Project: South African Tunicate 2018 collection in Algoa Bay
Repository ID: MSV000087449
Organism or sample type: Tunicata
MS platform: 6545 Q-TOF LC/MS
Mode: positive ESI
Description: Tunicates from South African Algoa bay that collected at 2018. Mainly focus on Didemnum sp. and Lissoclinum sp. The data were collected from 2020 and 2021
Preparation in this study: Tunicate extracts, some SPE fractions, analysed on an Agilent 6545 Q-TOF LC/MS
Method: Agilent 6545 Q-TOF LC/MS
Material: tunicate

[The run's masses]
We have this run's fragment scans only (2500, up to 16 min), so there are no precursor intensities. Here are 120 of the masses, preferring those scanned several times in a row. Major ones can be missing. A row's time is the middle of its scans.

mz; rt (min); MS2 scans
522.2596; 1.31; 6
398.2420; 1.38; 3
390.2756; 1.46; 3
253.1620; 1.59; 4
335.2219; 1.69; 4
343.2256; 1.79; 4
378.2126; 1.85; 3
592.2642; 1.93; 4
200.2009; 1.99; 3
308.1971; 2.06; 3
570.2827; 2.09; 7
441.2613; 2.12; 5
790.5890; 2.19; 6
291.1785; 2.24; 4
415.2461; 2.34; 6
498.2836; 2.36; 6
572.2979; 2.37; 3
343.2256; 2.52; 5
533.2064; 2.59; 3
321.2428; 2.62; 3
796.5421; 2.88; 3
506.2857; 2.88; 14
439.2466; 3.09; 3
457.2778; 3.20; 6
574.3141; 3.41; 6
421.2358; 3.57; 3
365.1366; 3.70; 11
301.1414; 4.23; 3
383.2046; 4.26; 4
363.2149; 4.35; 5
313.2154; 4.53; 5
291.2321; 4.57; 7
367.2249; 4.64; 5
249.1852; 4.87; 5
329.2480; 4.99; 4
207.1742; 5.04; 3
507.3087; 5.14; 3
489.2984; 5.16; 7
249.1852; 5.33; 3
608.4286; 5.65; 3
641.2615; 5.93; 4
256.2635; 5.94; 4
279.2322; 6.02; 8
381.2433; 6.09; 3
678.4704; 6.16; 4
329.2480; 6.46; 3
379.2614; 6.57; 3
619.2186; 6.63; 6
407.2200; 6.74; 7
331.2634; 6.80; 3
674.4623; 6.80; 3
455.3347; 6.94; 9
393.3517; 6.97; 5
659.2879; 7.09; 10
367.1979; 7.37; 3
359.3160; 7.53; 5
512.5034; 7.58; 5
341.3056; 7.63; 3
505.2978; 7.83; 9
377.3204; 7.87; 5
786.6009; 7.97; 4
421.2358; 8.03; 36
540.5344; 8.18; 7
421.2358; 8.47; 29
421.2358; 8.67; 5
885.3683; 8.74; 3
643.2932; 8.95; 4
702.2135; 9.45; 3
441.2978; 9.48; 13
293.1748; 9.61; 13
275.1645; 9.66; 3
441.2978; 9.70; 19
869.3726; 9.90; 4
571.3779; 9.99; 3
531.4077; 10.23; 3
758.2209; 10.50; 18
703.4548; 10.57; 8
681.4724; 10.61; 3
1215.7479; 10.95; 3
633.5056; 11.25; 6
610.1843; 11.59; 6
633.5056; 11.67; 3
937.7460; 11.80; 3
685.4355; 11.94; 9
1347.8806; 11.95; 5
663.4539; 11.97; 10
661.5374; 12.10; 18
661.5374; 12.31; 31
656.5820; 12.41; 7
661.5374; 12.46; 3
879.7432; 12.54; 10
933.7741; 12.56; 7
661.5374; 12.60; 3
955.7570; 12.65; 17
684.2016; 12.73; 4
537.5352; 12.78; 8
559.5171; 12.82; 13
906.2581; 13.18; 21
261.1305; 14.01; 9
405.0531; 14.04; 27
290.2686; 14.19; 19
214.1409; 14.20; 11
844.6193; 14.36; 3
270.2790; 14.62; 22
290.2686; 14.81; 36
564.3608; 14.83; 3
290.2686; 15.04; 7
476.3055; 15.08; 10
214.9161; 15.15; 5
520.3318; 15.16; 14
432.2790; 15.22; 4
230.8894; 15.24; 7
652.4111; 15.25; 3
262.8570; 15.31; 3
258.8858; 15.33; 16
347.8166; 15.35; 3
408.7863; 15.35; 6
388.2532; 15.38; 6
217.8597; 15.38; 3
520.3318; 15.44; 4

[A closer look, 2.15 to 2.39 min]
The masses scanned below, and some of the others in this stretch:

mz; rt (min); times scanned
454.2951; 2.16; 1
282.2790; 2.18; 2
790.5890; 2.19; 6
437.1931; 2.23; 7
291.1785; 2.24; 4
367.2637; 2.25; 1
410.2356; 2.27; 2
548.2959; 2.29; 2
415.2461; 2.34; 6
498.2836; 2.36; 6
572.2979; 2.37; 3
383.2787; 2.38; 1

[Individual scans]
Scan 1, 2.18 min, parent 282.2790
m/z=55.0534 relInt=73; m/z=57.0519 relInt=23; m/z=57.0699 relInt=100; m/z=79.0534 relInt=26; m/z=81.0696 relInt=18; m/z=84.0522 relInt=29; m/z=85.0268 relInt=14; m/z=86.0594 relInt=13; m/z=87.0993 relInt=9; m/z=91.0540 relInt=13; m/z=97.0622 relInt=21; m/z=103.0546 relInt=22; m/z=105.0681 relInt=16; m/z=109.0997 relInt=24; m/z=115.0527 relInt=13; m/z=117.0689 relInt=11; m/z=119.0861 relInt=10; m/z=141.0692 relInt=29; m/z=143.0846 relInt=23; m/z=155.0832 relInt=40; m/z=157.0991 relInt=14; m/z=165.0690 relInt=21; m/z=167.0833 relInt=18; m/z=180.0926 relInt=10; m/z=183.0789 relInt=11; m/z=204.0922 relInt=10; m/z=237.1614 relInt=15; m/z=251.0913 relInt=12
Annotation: Ion formula probably C18H36NO+.

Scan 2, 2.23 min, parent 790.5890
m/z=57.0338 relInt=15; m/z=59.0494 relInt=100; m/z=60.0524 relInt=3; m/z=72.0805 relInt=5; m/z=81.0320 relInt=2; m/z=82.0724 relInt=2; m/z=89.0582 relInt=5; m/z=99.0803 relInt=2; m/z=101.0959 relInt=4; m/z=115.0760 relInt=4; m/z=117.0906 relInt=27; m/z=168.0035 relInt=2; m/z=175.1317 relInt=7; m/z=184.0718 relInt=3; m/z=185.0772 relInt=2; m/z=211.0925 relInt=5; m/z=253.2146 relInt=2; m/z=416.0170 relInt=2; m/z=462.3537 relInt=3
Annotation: [M+NH4]+ of C39H80O14, probably CC(O)COC(C)COC(C)COC(C)COC(C)COC(C)COC(C)COC(C)COC(C)COC(C)COC(C)COC(C)COC(C)CO.
Peaks: 57.0338 C3H5O+ | 59.0494 C3H7O+ | 117.0906 C6H13O2+
Candidates for C39H80O14 [M+NH4]+, with the chance of each: 74% CC(O)COC(C)COC(C)COC(C)COC(C)COC(C)COC(C)COC(C)COC(C)COC(C)COC(C)COC(C)COC(C)CO | 26% not listed

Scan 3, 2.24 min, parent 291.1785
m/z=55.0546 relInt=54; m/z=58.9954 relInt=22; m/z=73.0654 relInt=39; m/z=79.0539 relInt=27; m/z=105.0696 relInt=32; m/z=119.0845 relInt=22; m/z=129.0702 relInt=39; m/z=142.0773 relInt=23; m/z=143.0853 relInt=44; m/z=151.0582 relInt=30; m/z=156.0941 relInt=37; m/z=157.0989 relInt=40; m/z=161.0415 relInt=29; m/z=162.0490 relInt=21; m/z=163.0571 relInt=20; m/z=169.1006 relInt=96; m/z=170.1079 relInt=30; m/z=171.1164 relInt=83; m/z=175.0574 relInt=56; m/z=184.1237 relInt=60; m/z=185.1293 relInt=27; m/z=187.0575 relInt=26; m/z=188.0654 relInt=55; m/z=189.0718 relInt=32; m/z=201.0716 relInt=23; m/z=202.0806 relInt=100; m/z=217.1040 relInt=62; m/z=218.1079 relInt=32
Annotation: Low-mass fragments fit 171.1164 C13H15+, 143.0853 C11H11+, 129.0702 C10H9+, 119.0845 C9H11+, 105.0696 C8H9+, 79.0539 C6H7+, 73.0654 C4H9O+, 55.0546 C4H7+. Formula candidates: C18H27OS+, score 0.20.

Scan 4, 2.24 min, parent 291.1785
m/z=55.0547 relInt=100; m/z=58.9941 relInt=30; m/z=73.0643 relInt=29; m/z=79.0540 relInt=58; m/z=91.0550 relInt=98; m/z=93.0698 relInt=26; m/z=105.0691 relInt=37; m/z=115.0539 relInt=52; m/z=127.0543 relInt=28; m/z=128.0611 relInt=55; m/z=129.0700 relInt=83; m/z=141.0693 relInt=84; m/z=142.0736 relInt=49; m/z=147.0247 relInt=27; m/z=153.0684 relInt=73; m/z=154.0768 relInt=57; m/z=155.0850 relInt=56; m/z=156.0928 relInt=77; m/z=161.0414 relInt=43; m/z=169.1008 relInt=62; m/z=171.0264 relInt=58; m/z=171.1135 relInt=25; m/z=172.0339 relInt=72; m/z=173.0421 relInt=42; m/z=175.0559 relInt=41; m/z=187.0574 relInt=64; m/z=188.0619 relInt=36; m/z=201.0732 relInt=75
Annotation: Low-mass fragments fit 129.0700 C10H9+, 115.0539 C9H7+, 105.0691 C8H9+, 93.0698 C7H9+, 91.0550 C7H7+, 79.0540 C6H7+, 55.0547 C4H7+. Commonly read as 91.0550 (benzyl or tropylium), though other structures fit. Formula candidates: C18H27OS+, score 0.14.

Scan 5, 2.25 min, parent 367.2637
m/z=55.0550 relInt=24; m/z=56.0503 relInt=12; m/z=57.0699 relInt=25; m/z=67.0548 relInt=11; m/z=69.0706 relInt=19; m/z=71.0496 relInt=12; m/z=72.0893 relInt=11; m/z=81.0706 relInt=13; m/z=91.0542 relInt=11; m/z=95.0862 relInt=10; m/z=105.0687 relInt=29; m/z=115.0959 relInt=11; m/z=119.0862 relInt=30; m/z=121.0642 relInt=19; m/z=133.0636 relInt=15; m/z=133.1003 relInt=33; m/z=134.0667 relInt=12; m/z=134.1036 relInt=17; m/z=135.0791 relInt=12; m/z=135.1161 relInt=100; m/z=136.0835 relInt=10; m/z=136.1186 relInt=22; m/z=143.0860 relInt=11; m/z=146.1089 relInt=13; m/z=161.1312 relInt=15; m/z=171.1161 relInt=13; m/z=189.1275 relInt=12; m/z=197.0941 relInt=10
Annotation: Low-mass fragments fit 171.1161 C13H15+, 143.0860 C11H11+, 135.1161 C10H15+, 133.1003 C10H13+, 119.0862 C9H11+, 95.0862 C7H11+, 91.0542 C7H7+, 81.0706 C6H9+, 71.0496 C4H7O+, 69.0706 C5H9+, 67.0548 C5H7+, 57.0699 C4H9+, 56.0503 C3H6N+, 55.0550 C4H7+.

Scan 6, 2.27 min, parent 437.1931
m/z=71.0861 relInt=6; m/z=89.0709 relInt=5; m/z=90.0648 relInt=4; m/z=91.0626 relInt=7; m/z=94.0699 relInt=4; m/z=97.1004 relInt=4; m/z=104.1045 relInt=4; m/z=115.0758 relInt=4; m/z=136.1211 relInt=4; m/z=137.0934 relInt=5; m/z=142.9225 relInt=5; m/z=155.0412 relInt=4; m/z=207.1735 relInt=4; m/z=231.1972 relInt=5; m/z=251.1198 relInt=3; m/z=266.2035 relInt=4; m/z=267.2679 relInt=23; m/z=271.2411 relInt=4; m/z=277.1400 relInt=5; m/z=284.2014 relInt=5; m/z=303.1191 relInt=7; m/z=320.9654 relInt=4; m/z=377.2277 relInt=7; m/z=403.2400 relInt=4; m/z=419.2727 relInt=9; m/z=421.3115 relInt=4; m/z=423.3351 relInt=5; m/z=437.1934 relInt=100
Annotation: Ion formula probably C24H30NaO6+.

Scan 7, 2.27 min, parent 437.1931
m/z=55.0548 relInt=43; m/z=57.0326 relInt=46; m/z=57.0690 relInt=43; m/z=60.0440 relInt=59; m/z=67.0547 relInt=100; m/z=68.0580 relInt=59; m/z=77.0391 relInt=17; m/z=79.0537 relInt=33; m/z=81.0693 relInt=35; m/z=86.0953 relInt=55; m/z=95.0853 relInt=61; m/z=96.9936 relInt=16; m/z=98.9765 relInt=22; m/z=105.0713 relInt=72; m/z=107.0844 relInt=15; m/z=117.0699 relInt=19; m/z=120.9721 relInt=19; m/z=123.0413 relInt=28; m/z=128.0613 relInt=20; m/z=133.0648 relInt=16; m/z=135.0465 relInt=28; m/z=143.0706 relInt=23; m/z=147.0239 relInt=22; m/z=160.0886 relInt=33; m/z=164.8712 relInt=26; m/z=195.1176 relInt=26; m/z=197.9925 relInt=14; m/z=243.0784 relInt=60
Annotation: Low-mass fragments fit 143.0706 C7H11O3+, 117.0699 C9H9+, 95.0853 C7H11+, 81.0693 C6H9+, 79.0537 C6H7+, 77.0391 C6H5+, 67.0547 C5H7+, 60.0440 C2H6NO+, 57.0690 C4H9+, 57.0326 C3H5O+, 55.0548 C4H7+.

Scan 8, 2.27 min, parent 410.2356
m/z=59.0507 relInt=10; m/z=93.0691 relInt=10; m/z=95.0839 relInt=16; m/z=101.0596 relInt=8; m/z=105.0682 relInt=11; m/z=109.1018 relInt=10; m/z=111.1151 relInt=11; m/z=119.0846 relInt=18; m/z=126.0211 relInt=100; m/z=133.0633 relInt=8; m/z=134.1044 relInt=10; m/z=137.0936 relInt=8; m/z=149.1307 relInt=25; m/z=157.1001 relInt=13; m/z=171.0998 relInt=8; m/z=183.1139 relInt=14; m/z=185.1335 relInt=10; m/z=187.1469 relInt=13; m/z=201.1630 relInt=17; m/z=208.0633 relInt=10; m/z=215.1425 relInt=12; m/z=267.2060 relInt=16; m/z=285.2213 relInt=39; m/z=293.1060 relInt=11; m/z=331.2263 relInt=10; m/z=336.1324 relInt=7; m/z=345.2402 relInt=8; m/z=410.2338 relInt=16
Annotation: Composition C22H36NO4S+; not identified further.
Peaks: 93.0691 C7H9+ | 101.0596 C5H9O2+ | 109.1018 C8H13+ | 119.0846 C9H11+ | 126.0211 C2H8NO3S+ | 157.1001 C12H13+ | 201.1630 C15H21+ | 208.0633 C7H14NO4S+ | 215.1425 C15H19O+ | 285.2213 C20H29O+ | 331.2263 C21H31O3+ (loss of CH5NOS) | 410.2338 C22H36NO4S+ precursor

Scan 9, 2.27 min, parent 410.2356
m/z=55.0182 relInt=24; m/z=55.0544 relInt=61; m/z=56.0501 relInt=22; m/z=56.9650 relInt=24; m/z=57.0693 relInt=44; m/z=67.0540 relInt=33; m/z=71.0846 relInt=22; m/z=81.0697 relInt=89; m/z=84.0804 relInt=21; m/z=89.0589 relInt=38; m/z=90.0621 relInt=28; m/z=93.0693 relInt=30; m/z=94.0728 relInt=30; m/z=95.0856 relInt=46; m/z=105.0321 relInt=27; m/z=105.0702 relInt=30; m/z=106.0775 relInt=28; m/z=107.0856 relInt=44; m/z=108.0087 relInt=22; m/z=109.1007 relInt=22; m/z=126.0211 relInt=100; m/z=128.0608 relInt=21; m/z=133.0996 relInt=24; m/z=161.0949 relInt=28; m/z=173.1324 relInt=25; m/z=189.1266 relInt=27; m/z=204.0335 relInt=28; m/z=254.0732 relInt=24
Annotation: Ion formula probably C16H37NNaO9+. This ion alone may not settle the call.
Peaks: 55.0182 C3H3O+ | 55.0544 C4H7+ | 56.0501 C3H6N+ | 57.0693 C4H9+ | 67.0540 C5H7+ | 71.0846 C5H11+ | 81.0697 C6H9+ | 84.0804 C5H10N+ | 89.0589 C4H9O2+ | 93.0693 C7H9+ | 95.0856 C7H11+ | 105.0702 C8H9+ | 106.0775 C8H10+• | 107.0856 C8H11+ | 109.1007 C8H13+ | 173.1324 C13H17+ | 189.1266 C13H17O+

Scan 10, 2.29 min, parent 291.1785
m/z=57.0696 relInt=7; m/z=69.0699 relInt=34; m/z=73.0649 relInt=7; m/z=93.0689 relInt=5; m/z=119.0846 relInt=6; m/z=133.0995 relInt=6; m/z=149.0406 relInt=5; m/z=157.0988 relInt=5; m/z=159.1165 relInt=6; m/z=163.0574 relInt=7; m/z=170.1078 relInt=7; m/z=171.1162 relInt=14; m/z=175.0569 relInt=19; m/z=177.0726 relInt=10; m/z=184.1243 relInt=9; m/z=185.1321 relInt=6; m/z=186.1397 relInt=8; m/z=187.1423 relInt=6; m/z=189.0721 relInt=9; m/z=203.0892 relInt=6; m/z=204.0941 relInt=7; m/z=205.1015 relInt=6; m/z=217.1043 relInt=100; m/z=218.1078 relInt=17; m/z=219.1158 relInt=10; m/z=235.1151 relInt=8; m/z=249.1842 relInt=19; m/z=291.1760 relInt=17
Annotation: Low-mass fragments fit 171.1162 C13H15+, 159.1165 C12H15+, 119.0846 C9H11+, 73.0649 C4H9O+, 69.0699 C5H9+, 57.0696 C4H9+. Formula candidates: C18H27OS+, score 0.30.

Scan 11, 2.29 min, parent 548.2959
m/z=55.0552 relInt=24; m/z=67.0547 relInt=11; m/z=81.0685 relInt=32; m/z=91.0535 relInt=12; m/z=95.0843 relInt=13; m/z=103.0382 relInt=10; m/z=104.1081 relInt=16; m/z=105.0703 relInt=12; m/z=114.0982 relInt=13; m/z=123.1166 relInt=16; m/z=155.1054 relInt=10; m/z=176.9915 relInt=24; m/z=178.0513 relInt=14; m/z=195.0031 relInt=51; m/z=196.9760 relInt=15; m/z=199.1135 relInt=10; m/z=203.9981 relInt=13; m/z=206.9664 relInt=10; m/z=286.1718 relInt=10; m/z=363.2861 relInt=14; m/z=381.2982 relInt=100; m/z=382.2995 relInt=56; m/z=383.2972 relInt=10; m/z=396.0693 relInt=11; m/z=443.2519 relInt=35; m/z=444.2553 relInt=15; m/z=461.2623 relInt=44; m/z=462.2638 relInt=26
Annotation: A weak lead: LPS 18:0, C24H48NO9P, [M+Na]+.
Peaks: 67.0547 C5H7+ | 91.0535 C7H7+ | 103.0382 C4H7O3+ | 105.0703 C8H9+ | 123.1166 C9H15+ | 176.9915 C3H7NaO5P+ | 195.0031 C3H9NaO6P+ | 206.9664 C3H5NaO7P+ | 363.2861 C21H40NaO3+ | 443.2519 C21H41NaO6P+ | 461.2623 C21H43NaO7P+ (loss of C3H5NO2) | 462.2638 C22H41NO7P+

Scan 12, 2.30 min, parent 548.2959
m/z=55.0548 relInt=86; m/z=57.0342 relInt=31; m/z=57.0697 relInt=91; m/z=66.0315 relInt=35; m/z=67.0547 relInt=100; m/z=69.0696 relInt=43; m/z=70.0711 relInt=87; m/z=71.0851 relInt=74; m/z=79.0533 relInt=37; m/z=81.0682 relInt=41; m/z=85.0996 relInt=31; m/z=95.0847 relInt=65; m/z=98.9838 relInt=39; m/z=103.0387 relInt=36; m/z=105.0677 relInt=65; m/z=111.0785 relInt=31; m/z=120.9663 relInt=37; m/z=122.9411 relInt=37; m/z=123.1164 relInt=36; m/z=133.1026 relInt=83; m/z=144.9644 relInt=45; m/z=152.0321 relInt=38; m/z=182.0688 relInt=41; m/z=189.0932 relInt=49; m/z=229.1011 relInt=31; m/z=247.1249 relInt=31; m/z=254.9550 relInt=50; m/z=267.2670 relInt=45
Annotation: Low-mass fragments fit 123.1164 C9H15+, 103.0387 C4H7O3+, 95.0847 C7H11+, 79.0533 C6H7+, 71.0851 C5H11+, 69.0696 C5H9+, 67.0547 C5H7+, 57.0697 C4H9+, 57.0342 C3H5O+, 55.0548 C4H7+.

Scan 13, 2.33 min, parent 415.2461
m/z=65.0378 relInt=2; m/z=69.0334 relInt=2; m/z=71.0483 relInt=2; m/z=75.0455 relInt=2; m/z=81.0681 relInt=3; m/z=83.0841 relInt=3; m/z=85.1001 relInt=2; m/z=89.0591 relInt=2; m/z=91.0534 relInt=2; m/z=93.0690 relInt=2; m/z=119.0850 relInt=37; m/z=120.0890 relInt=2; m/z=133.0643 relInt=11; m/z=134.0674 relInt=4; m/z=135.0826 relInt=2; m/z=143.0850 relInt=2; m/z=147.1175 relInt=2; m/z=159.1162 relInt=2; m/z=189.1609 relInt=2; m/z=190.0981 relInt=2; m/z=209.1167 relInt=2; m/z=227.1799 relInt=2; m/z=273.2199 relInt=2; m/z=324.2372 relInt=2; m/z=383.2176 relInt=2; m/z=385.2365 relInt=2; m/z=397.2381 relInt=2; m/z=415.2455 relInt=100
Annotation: Low-mass fragments fit 159.1162 C12H15+, 147.1175 C11H15+, 143.0850 C11H11+, 119.0850 C9H11+, 93.0690 C7H9+, 91.0534 C7H7+, 89.0591 C4H9O2+, 65.0378 C5H5+. Formula candidates: C23H36NaO5+, score 0.39.

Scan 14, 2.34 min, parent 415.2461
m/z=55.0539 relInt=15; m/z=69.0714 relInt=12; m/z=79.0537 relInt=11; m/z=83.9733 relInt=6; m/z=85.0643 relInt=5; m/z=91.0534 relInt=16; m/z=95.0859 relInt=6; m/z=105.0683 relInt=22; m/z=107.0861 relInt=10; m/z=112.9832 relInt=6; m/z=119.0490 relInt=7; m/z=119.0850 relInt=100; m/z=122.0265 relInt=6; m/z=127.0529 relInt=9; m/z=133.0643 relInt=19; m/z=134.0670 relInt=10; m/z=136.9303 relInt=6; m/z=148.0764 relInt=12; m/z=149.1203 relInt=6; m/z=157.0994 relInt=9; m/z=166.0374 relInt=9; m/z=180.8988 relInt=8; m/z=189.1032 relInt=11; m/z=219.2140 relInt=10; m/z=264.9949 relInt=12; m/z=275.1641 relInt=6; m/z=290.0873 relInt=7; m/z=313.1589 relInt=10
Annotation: Low-mass fragments fit 119.0850 C9H11+, 107.0861 C8H11+, 95.0859 C7H11+, 91.0534 C7H7+, 79.0537 C6H7+, 55.0539 C4H7+. Commonly read as 91.0534 (benzyl or tropylium), though other structures fit.

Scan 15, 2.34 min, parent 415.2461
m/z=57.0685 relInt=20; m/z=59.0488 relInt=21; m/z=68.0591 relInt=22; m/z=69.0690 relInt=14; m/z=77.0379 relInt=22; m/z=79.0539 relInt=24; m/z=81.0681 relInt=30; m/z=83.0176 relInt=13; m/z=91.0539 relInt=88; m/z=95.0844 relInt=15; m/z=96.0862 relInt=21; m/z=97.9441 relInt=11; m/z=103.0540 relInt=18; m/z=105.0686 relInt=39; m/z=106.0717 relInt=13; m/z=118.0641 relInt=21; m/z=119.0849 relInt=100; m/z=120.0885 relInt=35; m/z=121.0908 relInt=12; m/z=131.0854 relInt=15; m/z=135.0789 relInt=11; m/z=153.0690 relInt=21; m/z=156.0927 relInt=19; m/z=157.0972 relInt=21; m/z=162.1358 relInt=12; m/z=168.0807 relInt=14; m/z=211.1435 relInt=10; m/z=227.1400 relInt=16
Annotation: Ion formula probably C23H36NaO5+.
Peaks: 59.0488 C3H7O+ | 69.0690 C5H9+ | 77.0379 C6H5+ | 79.0539 C6H7+ | 91.0539 C7H7+ | 103.0540 C8H7+ | 119.0849 C9H11+ | 131.0854 C10H11+ | 135.0789 C7H12NaO+ | 153.0690 C12H9+ | 156.0927 C12H12+• | 227.1400 C14H20NaO+

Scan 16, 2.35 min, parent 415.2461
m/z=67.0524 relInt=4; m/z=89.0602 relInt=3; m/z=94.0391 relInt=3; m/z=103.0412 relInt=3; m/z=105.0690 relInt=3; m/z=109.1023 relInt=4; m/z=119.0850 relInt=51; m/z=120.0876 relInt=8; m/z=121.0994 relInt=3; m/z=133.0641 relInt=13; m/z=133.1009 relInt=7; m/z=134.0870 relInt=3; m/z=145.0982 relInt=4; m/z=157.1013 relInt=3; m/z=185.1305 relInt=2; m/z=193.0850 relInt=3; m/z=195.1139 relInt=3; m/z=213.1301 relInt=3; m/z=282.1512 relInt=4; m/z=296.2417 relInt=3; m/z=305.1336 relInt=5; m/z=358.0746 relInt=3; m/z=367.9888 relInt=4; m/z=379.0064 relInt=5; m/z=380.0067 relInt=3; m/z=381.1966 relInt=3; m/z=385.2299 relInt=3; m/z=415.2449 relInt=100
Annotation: Ion formula probably C23H36NaO5+.
Peaks: 105.0690 C8H9+ | 119.0850 C9H11+ | 133.0641 C9H9O+ | 133.1009 C10H13+ | 157.1013 C12H13+ | 193.0850 C11H13O3+ | 415.2449 C23H36NaO5+ precursor

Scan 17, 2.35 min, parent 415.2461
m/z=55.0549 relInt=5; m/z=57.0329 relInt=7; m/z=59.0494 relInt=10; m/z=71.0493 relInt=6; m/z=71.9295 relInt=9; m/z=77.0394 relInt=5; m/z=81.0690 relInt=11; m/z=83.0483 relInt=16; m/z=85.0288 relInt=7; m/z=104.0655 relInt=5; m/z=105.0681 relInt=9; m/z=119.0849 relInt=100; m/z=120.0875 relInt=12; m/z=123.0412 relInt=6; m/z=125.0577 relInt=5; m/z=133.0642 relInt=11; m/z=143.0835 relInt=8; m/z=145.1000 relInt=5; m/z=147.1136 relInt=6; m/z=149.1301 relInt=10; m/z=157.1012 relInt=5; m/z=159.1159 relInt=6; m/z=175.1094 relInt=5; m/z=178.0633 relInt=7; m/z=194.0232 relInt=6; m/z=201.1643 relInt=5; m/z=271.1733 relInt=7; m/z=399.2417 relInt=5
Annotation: Low-mass fragments fit 159.1159 C12H15+, 157.1012 C12H13+, 119.0849 C9H11+, 85.0288 C4H5O2+, 81.0690 C6H9+, 77.0394 C6H5+, 71.0493 C4H7O+, 59.0494 C3H7O+, 57.0329 C3H5O+, 55.0549 C4H7+.

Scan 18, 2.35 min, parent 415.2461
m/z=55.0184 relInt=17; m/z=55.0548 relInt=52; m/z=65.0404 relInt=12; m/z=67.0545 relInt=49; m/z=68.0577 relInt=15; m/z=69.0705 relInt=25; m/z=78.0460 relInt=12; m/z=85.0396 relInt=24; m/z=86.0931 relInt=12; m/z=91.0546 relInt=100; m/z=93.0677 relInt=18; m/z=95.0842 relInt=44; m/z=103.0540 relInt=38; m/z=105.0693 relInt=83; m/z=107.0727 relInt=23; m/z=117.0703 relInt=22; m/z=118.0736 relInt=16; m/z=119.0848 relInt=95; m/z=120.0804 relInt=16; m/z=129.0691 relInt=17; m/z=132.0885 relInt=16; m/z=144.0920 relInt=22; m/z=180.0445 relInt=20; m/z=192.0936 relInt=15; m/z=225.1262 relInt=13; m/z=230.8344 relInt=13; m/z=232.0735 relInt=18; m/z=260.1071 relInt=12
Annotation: Low-mass fragments fit 129.0691 C10H9+, 120.0804 C8H10N+, 119.0848 C9H11+, 117.0703 C9H9+, 105.0693 C8H9+, 103.0540 C8H7+, 91.0546 C7H7+, 85.0396 C3H5N2O+, 69.0705 C5H9+, 67.0545 C5H7+, 55.0548 C4H7+, 55.0184 C3H3O+. Commonly read as 120.0804 (phenylalanine immonium), 91.0546 (benzyl or tropylium), though other structures fit.

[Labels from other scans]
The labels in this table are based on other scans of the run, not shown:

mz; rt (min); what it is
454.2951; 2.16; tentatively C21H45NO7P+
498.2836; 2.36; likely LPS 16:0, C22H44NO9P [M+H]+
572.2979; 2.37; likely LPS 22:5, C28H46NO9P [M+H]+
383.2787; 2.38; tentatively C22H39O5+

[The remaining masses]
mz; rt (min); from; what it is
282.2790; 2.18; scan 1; tentatively C18H36NO+
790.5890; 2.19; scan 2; likely CC(O)COC(C)COC(C)COC(C)COC(C)COC(C)COC(C)COC(C)COC(C)COC(C)COC(C)COC(C)COC(C)CO, C39H80O14 [M+NH4]+, usually a lab contaminant
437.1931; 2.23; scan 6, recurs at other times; tentatively C24H30NaO6+ (perhaps background, or a peak's tail)
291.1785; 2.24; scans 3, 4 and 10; unknown
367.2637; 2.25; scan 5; unknown
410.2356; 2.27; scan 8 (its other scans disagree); C22H36NO4S+
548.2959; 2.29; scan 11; tentatively LPS 18:0, C24H48NO9P [M+Na]+
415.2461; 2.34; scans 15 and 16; tentatively C23H36NaO5+